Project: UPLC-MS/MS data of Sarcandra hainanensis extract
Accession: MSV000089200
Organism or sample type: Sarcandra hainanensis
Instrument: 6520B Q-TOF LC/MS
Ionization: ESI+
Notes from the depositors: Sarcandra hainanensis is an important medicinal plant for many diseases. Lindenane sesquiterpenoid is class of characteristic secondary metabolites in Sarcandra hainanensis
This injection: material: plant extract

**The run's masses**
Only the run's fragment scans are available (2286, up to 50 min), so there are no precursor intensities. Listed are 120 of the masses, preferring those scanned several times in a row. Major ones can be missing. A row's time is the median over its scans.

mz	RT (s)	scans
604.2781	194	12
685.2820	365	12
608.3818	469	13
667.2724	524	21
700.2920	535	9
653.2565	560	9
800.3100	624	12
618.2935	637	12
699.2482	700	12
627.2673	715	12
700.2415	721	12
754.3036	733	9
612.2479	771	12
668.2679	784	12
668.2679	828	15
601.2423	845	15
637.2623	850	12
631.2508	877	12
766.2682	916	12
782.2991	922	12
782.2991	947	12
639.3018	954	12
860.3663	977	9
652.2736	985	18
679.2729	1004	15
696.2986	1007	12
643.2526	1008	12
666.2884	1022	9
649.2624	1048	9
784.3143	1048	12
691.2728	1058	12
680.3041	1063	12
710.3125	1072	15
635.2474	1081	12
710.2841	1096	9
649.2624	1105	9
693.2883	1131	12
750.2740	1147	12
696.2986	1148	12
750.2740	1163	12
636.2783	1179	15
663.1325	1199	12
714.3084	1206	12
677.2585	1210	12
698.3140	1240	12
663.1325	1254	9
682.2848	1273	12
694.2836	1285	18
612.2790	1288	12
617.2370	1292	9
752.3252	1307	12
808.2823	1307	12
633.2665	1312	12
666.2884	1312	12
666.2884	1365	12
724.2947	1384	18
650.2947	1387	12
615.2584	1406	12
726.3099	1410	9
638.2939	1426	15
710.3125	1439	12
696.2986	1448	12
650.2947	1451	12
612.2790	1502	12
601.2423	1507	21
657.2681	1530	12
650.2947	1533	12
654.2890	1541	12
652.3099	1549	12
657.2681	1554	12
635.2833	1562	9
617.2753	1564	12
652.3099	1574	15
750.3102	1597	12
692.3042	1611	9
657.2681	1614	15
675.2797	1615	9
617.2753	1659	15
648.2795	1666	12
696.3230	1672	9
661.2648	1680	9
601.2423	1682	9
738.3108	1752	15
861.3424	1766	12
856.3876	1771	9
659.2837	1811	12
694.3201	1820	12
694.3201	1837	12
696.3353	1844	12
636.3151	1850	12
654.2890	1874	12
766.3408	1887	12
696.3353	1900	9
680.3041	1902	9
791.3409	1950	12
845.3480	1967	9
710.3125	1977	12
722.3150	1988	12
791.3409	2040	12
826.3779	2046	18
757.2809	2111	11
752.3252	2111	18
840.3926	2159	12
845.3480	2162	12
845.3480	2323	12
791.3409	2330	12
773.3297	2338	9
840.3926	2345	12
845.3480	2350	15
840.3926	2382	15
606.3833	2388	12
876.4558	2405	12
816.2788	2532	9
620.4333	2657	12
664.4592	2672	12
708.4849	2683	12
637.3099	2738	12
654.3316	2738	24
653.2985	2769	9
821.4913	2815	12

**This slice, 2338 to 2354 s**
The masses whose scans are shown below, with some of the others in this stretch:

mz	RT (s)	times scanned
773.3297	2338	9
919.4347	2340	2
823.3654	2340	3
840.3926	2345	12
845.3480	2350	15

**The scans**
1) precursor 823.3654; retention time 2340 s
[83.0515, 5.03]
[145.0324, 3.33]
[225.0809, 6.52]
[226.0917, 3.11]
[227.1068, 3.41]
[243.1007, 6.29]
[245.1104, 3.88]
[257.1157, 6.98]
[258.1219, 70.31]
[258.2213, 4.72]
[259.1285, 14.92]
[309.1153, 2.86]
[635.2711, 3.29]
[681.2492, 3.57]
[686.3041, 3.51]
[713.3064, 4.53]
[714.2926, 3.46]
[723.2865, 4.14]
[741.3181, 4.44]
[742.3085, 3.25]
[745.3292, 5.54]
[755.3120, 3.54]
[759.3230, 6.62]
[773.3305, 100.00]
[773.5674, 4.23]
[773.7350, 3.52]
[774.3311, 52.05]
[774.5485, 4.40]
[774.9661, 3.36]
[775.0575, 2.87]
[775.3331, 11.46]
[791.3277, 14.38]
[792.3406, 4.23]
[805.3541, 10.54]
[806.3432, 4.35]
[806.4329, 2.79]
Best ion formula, uncertain: C43H55N2O14+.
Candidates for C43H54N2O14 [M+H]+, with the chance of each:
  Tolypomycin Y, COC1C=COC2(C)Oc3c(C)c(O)c4c(c3C2=O)C(=NC2CCC(O)OC2C)C=C(NC(=O)C(C)=CC(=O)C2CC2C(O)C(C)C(O)C(C)C(OC(C)=O)C1C)C4=O, p=0.38
  COC1C=COC2(C)Oc3c(C)c(O)c4c(c3C2=O)C(=O)C(N2CCC(C(=O)O)CC2)=C(NC(=O)C(C)=CC=CC(C)C(O)C(C)C(O)C(C)C(OC(C)=O)C1C)C4=O, p=0.05
  not listed, p=0.57
Assigned peaks:
  805.3541 = C43H53N2O13+ loss of H2O
  774.3311 = C42H50N2O12+•
  745.3292 = C41H49N2O11+ loss of C2H6O3
  723.2865 = C41H43N2O10+
  713.3064 = C40H45N2O10+
  259.1285 = C11H19N2O5+
  258.2213 = C18H28N+
  258.1219 = C16H18O3+•
  257.1157 = C16H17O3+
  243.1007 = C15H15O3+

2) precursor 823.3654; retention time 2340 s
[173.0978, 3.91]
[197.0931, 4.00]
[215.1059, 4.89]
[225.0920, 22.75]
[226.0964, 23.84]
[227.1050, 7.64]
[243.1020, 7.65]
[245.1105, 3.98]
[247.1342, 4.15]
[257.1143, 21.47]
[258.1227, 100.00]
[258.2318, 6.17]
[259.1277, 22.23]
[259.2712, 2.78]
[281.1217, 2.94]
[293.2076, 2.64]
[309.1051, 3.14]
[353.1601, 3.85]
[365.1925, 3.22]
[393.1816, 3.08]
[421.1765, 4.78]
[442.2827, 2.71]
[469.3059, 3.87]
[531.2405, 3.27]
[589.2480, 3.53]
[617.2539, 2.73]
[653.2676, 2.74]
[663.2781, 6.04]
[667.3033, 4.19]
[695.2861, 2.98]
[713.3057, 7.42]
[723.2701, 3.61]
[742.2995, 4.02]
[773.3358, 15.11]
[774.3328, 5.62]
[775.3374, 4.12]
Ion C48H55O12+, likely [M+H]+ of C48H54O12; structure open. Another ion of the same compound would help confirm this.
Assigned peaks:
  713.3057 = C45H45O8+
  667.3033 = C37H47O11+ loss of C11H8O
  663.2781 = C37H43O11+ loss of C11H12O
  421.1765 = C29H25O3+
  258.1227 = C16H18O3+•
  257.1143 = C16H17O3+
  243.1020 = C15H15O3+
  227.1050 = C15H15O2+
  226.0964 = C15H14O2+•
  215.1059 = C14H15O2+

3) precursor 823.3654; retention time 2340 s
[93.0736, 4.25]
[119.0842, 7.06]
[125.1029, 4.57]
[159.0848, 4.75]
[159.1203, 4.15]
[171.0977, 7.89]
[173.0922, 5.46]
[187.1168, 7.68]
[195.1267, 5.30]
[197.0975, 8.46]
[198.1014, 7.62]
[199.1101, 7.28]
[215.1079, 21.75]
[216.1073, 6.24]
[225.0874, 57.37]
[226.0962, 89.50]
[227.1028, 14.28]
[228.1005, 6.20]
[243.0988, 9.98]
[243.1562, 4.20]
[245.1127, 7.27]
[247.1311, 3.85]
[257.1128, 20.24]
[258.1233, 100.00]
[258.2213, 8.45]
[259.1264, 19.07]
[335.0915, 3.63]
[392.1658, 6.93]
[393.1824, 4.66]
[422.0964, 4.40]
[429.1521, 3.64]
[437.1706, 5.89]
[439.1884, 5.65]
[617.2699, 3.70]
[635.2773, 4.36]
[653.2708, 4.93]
Ion C48H55O12+, likely [M+H]+ of C48H54O12; structure open. Another ion of the same compound would help confirm this.
Assigned peaks:
  653.2708 = C39H41O9+ loss of C9H14O3
  635.2773 = C36H43O10+ loss of C12H12O2
  439.1884 = C29H27O4+
  437.1706 = C29H25O4+
  393.1824 = C28H25O2+
  258.1233 = C16H18O3+•
  243.1562 = C13H23O4+
  243.0988 = C15H15O3+
  226.0962 = C15H14O2+•
  199.1101 = C14H15O+
  119.0842 = C9H11+

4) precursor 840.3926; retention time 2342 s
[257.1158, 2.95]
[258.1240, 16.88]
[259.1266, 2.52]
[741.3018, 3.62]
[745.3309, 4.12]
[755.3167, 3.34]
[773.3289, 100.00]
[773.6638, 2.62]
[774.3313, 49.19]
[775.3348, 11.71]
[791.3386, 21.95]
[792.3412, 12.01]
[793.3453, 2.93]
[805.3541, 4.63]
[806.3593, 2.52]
Ion C48H58NO12+, likely [M+NH4]+ of C48H54O12; structure open. Another ion of the same compound would help confirm this.
Assigned peaks:
  805.3541 = C48H53O11+ loss of H2O + NH3
  792.3412 = C47H52O11+•
  791.3386 = C47H51O11+
  773.3289 = C47H49O10+
  745.3309 = C46H49O9+
  258.1240 = C16H18O3+•

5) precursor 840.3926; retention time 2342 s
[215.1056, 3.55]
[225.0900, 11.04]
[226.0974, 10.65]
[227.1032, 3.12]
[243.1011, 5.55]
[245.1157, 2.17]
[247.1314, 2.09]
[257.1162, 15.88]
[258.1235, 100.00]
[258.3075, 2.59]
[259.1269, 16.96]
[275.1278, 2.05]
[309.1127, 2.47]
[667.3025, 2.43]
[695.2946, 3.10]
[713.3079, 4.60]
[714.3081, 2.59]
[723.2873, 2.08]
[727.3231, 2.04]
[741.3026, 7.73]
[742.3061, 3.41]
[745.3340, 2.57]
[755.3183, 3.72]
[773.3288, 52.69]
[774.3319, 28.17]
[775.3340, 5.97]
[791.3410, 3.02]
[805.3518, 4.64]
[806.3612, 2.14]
Ion C48H58NO12+, likely [M+NH4]+ of C48H54O12; structure open. Another ion of the same compound would help confirm this.
Assigned peaks:
  805.3518 = C48H53O11+ loss of H2O + NH3
  774.3319 = C47H50O10+•
  773.3288 = C47H49O10+
  741.3026 = C46H45O9+
  713.3079 = C45H45O8+
  258.1235 = C16H18O3+•
  257.1162 = C16H17O3+
  243.1011 = C15H15O3+
  226.0974 = C15H14O2+•

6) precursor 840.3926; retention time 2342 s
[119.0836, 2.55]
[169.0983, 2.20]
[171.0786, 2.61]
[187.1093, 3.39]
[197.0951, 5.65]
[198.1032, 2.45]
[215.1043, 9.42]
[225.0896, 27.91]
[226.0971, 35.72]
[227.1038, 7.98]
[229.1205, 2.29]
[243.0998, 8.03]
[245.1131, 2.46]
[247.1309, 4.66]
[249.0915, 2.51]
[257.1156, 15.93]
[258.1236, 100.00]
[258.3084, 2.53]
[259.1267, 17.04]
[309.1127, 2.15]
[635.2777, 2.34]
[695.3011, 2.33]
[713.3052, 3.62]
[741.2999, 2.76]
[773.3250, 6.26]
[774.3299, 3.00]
Ion C48H58NO12+, likely [M+NH4]+ of C48H54O12; structure open. Another ion of the same compound would help confirm this.
Assigned peaks:
  773.3250 = C47H49O10+
  258.1236 = C16H18O3+•
  257.1156 = C16H17O3+
  247.1309 = C15H19O3+
  243.0998 = C15H15O3+
  227.1038 = C15H15O2+
  226.0971 = C15H14O2+•
  215.1043 = C14H15O2+
  197.0951 = C14H13O+

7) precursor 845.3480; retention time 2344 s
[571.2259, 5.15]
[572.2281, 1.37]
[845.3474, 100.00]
[M+Na]+ of C48H54O12; a weak lead is COC(=O)C(C)=C1C(=O)C(O)C2(C)C3=C(CCC(C(=O)OC)(C4=CC5=C(CC(C(=O)OC)C6=C(C)C7=C(C)C8CC8C7(C)C(O)C6=O)C6CC6C5(C)C(O)C4=O)C13)C1CC12 or something close to it.

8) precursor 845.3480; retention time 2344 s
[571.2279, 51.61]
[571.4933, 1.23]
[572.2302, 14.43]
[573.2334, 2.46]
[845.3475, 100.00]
[M+Na]+ of C48H54O12; a weak lead is COC(=O)C(C)=C1C(=O)C(O)C2(C)C3=C(CCC(C(=O)OC)(C4=CC5=C(CC(C(=O)OC)C6=C(C)C7=C(C)C8CC8C7(C)C(O)C6=O)C6CC6C5(C)C(O)C4=O)C13)C1CC12 or something close to it.

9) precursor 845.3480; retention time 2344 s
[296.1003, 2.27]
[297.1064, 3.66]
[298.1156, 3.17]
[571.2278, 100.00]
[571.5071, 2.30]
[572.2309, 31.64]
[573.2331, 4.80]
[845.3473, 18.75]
[M+Na]+ of C48H54O12; a weak lead is COC(=O)C(C)=C1C(=O)C(O)C2(C)C3=C(CCC(C(=O)OC)(C4=CC5=C(CC(C(=O)OC)C6=C(C)C7=C(C)C8CC8C7(C)C(O)C6=O)C6CC6C5(C)C(O)C4=O)C13)C1CC12 or something close to it.

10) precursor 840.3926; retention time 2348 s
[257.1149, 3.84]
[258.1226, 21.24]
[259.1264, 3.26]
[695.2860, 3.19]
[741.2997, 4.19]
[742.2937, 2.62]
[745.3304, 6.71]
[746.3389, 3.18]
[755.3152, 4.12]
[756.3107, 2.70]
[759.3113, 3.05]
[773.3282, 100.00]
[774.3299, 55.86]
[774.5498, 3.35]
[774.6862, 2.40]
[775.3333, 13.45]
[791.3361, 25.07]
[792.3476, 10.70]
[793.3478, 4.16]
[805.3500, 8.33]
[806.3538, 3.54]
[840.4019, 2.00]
Ion C48H58NO12+, likely [M+NH4]+ of C48H54O12; structure open. Another ion of the same compound would help confirm this.
Assigned peaks:
  805.3500 = C48H53O11+ loss of H2O + NH3
  792.3476 = C47H52O11+•
  791.3361 = C47H51O11+
  774.3299 = C47H50O10+•
  773.3282 = C47H49O10+
  755.3152 = C47H47O9+
  745.3304 = C46H49O9+
  741.2997 = C46H45O9+
  258.1226 = C16H18O3+•

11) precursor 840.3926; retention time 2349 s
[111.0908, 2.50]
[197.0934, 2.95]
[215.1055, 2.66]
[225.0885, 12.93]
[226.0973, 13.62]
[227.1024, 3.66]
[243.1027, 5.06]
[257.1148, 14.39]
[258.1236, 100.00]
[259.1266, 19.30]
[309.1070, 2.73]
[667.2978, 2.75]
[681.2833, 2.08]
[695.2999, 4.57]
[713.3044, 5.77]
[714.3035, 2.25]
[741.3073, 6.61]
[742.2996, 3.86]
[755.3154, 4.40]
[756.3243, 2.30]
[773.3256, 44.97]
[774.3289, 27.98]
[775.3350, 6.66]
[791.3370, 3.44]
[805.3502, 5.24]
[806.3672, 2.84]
Best ion formula, uncertain: C48H58NO12+. Another ion of the same compound would help confirm this.
Assigned peaks:
  805.3502 = C48H53O11+ loss of H2O + NH3
  774.3289 = C46H48NO10+
  773.3256 = C47H49O10+
  755.3154 = C47H47O9+
  741.3073 = C46H45O9+
  713.3044 = C45H45O8+
  258.1236 = C16H18O3+•
  257.1148 = C16H17O3+
  226.0973 = C15H14O2+•

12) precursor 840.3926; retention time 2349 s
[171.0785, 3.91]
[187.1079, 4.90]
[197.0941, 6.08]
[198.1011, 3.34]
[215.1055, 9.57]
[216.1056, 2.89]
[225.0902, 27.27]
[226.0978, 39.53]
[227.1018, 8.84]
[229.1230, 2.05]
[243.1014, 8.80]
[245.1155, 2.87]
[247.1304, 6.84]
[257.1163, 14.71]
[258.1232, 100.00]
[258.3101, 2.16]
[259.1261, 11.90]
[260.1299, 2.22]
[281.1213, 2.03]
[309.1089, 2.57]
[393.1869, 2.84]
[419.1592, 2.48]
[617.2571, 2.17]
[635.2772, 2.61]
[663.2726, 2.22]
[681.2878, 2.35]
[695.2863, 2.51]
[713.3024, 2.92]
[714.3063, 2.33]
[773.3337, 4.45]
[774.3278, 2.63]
Ion C48H58NO12+, likely [M+NH4]+ of C48H54O12; structure open. Another ion of the same compound would help confirm this.
Assigned peaks:
  773.3337 = C47H49O10+
  258.1232 = C16H18O3+•
  257.1163 = C16H17O3+
  247.1304 = C15H19O3+
  243.1014 = C15H15O3+
  226.0978 = C15H14O2+•
  215.1055 = C14H15O2+
  197.0941 = C14H13O+

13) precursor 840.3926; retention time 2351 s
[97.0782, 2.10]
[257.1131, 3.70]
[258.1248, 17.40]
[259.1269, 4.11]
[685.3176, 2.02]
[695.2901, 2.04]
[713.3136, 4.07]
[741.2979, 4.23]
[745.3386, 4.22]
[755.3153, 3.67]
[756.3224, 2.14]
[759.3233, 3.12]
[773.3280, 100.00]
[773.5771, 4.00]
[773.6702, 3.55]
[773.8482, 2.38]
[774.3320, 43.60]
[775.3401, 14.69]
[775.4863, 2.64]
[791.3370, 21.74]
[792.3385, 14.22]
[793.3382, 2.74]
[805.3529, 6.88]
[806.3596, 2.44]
Ion C48H58NO12+, likely [M+NH4]+ of C48H54O12; structure open. Another ion of the same compound would help confirm this.
Assigned peaks:
  805.3529 = C48H53O11+ loss of H2O + NH3
  792.3385 = C46H50NO11+
  791.3370 = C47H51O11+
  775.3401 = C47H51O10+
  773.3280 = C47H49O10+
  745.3386 = C46H49O9+
  741.2979 = C46H45O9+
  258.1248 = C19H16N+

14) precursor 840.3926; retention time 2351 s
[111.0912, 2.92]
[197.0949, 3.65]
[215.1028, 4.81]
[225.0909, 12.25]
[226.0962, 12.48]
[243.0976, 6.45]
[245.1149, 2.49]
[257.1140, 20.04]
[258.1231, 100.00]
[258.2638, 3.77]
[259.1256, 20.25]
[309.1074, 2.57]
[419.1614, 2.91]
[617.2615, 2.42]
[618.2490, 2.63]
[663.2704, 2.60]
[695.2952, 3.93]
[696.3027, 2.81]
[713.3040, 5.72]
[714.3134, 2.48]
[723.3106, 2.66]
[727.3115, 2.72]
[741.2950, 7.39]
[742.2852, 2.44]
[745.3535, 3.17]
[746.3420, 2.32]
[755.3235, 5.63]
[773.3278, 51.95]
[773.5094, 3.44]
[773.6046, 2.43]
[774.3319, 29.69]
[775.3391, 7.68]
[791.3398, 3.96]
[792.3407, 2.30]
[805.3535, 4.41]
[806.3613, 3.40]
Ion C48H58NO12+, likely [M+NH4]+ of C48H54O12; structure open. Another ion of the same compound would help confirm this.
Assigned peaks:
  805.3535 = C48H53O11+ loss of H2O + NH3
  775.3391 = C47H51O10+
  774.3319 = C47H50O10+•
  773.3278 = C47H49O10+
  713.3040 = C45H45O8+
  258.1231 = C16H18O3+•
  257.1140 = C16H17O3+
  226.0962 = C15H14O2+•

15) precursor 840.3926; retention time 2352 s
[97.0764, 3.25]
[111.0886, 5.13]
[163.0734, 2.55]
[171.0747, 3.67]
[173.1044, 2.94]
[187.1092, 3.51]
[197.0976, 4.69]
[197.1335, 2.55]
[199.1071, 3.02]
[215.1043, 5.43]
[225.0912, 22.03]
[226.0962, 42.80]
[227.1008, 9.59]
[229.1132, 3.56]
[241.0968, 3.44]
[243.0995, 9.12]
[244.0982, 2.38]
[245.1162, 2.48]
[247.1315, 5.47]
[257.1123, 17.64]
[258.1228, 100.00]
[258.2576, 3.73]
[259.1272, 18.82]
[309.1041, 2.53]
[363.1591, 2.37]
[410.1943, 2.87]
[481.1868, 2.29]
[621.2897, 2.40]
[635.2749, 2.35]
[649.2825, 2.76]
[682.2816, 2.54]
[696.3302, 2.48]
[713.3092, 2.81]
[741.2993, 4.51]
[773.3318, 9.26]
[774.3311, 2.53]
Ion C48H58NO12+, likely [M+NH4]+ of C48H54O12; structure open. Another ion of the same compound would help confirm this.
Assigned peaks:
  773.3318 = C47H49O10+
  741.2993 = C46H45O9+
  258.1228 = C16H18O3+•
  247.1315 = C15H19O3+
  243.0995 = C15H15O3+
  226.0962 = C15H14O2+•
  215.1043 = C14H15O2+

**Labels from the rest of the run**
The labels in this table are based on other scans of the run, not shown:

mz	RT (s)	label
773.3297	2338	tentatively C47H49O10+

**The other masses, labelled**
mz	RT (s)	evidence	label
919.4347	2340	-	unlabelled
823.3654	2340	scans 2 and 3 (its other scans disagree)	probably C48H54O12 [M+H]+
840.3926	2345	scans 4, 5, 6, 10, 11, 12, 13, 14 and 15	probably C48H54O12 [M+NH4]+
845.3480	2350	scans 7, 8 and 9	tentatively COC(=O)C(C)=C1C(=O)C(O)C2(C)C3=C(CCC(C(=O)OC)(C4=CC5=C(CC(C(=O)OC)C6=C(C)C7=C(C)C8CC8C7(C)C(O)C6=O)C6CC6C5(C)C(O)C4=O)C13)C1CC12 or an isomer, C48H54O12 [M+Na]+